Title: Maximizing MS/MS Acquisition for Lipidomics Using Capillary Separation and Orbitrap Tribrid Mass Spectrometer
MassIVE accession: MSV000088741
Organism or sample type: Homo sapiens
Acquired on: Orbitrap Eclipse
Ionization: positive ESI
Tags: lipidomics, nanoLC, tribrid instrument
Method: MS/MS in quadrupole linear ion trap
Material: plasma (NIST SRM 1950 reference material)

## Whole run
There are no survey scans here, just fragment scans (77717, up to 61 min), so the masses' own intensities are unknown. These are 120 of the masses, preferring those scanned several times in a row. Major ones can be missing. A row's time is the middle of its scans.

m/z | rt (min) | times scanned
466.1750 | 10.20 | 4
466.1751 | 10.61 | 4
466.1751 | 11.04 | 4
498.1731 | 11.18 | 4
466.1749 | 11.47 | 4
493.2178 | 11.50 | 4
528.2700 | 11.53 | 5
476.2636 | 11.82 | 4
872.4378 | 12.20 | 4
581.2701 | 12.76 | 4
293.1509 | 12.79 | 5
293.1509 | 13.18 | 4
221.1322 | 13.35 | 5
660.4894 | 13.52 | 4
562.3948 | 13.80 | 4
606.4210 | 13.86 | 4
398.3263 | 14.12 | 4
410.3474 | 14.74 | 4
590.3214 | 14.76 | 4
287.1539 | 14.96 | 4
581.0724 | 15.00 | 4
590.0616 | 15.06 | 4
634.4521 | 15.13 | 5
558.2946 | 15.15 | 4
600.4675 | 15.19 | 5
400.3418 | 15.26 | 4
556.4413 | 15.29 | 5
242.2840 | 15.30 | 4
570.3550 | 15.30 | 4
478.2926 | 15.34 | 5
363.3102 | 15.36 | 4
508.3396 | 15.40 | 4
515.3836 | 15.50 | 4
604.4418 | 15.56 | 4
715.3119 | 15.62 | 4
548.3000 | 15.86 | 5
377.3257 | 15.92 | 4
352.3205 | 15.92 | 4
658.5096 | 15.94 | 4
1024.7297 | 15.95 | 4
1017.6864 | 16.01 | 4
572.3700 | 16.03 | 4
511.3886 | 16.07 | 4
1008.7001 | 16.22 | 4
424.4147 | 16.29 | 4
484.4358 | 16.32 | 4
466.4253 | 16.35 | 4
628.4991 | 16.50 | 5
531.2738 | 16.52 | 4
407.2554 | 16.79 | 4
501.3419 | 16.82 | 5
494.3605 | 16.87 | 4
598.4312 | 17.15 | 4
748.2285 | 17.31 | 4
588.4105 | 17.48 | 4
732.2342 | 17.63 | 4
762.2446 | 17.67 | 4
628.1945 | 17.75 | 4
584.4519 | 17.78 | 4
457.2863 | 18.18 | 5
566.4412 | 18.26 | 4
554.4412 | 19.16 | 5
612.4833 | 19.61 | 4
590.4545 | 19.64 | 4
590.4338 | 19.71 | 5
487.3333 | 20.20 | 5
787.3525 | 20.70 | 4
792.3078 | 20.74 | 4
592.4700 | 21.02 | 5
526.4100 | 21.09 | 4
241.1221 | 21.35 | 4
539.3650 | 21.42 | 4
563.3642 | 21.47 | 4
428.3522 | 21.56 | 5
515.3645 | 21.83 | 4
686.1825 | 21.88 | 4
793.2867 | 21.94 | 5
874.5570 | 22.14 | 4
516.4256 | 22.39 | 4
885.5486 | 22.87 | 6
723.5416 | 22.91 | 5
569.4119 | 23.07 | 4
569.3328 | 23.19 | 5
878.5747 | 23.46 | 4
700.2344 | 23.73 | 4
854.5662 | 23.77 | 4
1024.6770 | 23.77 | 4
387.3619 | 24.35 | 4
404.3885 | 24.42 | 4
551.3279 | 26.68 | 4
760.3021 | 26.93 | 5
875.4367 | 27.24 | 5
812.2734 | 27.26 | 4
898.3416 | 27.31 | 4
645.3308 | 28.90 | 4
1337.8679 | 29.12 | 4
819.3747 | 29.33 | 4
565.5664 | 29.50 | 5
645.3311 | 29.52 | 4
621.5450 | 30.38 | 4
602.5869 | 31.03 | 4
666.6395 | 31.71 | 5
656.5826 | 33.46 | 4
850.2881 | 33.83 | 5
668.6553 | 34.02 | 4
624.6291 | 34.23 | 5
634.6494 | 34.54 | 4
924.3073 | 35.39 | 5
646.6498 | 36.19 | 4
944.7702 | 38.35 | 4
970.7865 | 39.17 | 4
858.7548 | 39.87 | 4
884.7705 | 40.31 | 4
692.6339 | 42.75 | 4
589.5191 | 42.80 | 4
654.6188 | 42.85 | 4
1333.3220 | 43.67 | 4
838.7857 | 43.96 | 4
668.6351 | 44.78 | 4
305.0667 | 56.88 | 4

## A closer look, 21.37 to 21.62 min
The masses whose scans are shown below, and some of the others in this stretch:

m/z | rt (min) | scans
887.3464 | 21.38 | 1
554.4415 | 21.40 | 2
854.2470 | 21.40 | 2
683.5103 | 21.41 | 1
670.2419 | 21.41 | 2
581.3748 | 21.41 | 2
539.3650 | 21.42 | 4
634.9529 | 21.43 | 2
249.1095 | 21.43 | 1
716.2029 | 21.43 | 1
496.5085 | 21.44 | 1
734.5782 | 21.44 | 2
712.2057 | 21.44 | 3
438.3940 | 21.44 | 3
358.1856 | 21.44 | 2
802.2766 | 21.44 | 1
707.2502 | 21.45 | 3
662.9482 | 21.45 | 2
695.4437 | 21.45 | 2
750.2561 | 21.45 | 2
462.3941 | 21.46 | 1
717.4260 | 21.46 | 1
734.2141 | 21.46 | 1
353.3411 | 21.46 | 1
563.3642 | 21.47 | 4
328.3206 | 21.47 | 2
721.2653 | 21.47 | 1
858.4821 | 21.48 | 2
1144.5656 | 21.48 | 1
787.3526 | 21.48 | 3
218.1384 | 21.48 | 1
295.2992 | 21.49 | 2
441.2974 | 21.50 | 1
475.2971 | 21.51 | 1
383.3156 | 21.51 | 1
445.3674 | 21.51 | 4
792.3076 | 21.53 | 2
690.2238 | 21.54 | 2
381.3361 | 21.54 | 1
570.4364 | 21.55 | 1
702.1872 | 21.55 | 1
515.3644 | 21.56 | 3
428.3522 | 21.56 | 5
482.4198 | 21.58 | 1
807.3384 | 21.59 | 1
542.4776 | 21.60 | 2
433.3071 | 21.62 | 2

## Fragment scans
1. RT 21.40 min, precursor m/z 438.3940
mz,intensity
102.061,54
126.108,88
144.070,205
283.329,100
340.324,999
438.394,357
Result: Best ion formula, uncertain: C27H52NO3+. A better scan would help confirm this.

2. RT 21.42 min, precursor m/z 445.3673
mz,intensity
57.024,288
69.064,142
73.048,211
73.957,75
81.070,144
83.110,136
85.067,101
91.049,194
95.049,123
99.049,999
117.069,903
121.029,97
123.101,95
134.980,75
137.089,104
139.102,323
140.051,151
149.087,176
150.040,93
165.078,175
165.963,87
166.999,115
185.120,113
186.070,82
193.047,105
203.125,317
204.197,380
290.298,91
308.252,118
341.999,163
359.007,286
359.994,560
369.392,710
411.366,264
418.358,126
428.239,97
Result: Formula: undetermined. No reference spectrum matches.

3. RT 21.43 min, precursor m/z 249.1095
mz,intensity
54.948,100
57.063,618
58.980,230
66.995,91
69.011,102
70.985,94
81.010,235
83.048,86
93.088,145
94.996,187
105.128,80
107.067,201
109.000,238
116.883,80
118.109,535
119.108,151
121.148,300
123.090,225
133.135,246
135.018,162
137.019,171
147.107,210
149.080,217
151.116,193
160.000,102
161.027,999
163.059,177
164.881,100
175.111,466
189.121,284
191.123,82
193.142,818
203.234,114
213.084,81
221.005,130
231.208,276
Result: Best ion formula, uncertain: C12H18NaO4+. This ion alone may not settle the call. Much of the strong signal is not assigned to this ion.

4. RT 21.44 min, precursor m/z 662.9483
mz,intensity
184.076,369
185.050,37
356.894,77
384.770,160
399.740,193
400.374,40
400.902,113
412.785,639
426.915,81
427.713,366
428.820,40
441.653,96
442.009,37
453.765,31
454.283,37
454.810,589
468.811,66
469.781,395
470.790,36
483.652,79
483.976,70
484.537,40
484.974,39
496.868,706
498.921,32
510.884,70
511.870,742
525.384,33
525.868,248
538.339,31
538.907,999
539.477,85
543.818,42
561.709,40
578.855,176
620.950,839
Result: Reads as inorganic or metal-containing ion. Estimated probability 0.65.

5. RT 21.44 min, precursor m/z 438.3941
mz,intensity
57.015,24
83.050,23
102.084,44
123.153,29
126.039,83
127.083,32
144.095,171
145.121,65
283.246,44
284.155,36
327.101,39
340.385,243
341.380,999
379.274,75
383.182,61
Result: Best ion formula, uncertain: C27H52NO3+. A better scan would help confirm this.

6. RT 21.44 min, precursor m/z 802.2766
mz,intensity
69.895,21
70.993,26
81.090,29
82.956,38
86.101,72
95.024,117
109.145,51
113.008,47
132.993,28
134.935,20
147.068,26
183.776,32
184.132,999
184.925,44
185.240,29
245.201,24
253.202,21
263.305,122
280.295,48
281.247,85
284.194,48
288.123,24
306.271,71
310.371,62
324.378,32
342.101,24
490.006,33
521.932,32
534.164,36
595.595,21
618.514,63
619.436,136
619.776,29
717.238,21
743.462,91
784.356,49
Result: Best ion formula, uncertain: C35H48NO20+. Estimated probability 0.57.

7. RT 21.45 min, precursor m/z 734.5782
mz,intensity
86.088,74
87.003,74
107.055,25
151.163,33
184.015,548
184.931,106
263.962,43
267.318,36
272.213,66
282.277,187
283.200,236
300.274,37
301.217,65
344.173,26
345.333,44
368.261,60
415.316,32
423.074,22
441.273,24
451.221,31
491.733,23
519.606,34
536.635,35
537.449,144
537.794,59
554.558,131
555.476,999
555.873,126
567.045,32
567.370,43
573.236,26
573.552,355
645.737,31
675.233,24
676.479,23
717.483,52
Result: Best ion formula, uncertain: C40H80NO10+. A better scan would help confirm this. Estimated probability 0.73.

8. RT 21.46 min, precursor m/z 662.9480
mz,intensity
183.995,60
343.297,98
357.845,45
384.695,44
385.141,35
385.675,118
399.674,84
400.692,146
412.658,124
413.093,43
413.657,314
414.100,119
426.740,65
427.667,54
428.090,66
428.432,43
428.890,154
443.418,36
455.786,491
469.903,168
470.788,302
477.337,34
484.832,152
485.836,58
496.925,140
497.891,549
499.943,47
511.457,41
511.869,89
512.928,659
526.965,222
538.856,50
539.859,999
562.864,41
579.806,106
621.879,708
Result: Reads as inorganic or metal-containing ion. Estimated probability 0.65.

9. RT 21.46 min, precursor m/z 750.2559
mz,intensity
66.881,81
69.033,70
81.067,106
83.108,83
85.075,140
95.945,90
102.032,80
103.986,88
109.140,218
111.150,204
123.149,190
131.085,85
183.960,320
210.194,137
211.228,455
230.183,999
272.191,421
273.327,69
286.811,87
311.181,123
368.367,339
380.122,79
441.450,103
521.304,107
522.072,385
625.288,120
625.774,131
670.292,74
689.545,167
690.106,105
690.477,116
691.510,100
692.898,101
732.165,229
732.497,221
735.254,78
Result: Formula: undetermined. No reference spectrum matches.

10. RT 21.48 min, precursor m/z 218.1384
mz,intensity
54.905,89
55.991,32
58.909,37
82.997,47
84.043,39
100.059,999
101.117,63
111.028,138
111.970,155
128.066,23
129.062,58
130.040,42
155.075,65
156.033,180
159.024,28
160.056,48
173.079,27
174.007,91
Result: Best ion formula, uncertain: C10H20NO4+.

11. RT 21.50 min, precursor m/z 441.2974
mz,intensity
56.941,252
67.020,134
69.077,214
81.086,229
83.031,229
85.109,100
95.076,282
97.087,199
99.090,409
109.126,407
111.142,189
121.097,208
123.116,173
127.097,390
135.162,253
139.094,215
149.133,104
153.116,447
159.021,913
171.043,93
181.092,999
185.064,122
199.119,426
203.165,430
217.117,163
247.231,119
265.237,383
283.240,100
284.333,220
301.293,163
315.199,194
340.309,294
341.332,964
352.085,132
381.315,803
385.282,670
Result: Formula: undetermined. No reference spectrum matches.

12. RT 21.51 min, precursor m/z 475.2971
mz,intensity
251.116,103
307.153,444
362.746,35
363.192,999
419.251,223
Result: Composition C28H44O4P+; not identified further. A better scan would help confirm this. Much of the strong signal is not assigned to this ion.

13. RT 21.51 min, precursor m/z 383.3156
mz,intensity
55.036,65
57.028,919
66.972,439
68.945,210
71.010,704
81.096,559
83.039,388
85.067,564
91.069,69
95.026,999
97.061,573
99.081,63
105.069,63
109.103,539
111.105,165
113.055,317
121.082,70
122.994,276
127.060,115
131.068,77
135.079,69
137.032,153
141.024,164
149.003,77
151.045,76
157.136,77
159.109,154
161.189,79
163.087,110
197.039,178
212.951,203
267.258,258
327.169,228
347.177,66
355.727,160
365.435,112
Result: Formula: undetermined. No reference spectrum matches.

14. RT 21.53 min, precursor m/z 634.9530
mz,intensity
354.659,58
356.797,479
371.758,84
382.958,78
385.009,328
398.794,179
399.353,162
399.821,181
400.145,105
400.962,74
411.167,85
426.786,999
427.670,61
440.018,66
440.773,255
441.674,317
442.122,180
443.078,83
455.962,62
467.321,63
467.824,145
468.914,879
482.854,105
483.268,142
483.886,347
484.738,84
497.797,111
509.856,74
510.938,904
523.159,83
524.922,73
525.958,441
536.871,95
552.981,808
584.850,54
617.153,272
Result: Reads as inorganic or metal-containing ion. Estimated probability 0.65.

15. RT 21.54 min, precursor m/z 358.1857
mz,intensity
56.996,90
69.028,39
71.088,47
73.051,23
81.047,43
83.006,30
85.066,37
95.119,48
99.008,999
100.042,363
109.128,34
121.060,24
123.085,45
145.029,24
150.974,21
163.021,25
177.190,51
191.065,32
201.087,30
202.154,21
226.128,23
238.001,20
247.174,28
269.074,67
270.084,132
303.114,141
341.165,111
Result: Best ion formula, uncertain: C17H28NO7+. Estimated probability 0.59.

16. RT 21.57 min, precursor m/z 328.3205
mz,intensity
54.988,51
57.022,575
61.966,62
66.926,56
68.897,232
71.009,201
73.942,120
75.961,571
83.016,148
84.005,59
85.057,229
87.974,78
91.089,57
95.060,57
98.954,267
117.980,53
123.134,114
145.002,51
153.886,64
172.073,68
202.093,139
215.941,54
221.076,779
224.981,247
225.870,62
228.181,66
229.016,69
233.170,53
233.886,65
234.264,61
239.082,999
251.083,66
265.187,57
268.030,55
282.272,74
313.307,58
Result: Best ion formula, uncertain: C20H42NO2+.

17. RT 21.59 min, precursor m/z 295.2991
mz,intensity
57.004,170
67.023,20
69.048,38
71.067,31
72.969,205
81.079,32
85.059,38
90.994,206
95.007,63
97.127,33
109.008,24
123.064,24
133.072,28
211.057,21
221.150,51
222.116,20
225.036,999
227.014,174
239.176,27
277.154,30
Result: Best ion formula, uncertain: C20H39O+. A better scan would help confirm this. Much of the strong signal is not assigned to this ion.

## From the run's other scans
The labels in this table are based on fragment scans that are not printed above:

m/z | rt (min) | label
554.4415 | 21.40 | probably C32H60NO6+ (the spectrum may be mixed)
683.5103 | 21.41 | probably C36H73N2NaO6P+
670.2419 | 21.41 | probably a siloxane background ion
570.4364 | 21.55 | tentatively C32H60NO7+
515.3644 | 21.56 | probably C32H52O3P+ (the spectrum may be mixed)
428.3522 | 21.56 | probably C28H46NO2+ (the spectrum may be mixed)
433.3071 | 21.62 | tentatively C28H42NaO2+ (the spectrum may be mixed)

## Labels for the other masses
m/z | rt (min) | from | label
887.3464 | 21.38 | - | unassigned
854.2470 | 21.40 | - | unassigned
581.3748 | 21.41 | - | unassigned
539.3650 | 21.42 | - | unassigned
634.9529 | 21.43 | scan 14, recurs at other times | probably an inorganic or metal-containing ion (perhaps background, or a peak's tail)
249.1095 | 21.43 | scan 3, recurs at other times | tentatively C12H18NaO4+ (the spectrum may be mixed) (perhaps background, or a peak's tail)
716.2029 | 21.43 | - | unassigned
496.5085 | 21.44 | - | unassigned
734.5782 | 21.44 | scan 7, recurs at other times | tentatively C40H80NO10+ (perhaps background, or a peak's tail)
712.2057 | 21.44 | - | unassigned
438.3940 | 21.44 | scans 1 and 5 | tentatively C27H52NO3+
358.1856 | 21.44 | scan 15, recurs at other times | tentatively C17H28NO7+ (perhaps background, or a peak's tail)
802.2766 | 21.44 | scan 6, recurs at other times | tentatively C35H48NO20+ (perhaps background, or a peak's tail)
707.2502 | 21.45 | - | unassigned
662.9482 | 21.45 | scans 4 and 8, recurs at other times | probably an inorganic or metal-containing ion (perhaps background, or a peak's tail)
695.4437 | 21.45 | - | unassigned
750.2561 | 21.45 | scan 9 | unassigned
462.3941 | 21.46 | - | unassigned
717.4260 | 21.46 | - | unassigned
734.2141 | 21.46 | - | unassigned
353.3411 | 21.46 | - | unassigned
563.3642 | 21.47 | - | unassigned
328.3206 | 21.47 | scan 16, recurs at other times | tentatively C20H42NO2+ (perhaps background, or a peak's tail)
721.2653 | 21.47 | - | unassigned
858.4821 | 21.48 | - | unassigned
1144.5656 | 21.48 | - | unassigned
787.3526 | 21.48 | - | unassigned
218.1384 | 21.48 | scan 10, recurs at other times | tentatively C10H20NO4+ (perhaps background, or a peak's tail)
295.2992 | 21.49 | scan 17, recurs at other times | tentatively C20H39O+ (the spectrum may be mixed) (perhaps background, or a peak's tail)
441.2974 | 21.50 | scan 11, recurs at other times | unassigned (perhaps background, or a peak's tail)
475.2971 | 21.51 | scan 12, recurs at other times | probably C28H44O4P+ (the spectrum may be mixed) (perhaps background, or a peak's tail)
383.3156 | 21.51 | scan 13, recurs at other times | unassigned (perhaps background, or a peak's tail)
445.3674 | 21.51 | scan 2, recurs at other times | unassigned (perhaps background, or a peak's tail)
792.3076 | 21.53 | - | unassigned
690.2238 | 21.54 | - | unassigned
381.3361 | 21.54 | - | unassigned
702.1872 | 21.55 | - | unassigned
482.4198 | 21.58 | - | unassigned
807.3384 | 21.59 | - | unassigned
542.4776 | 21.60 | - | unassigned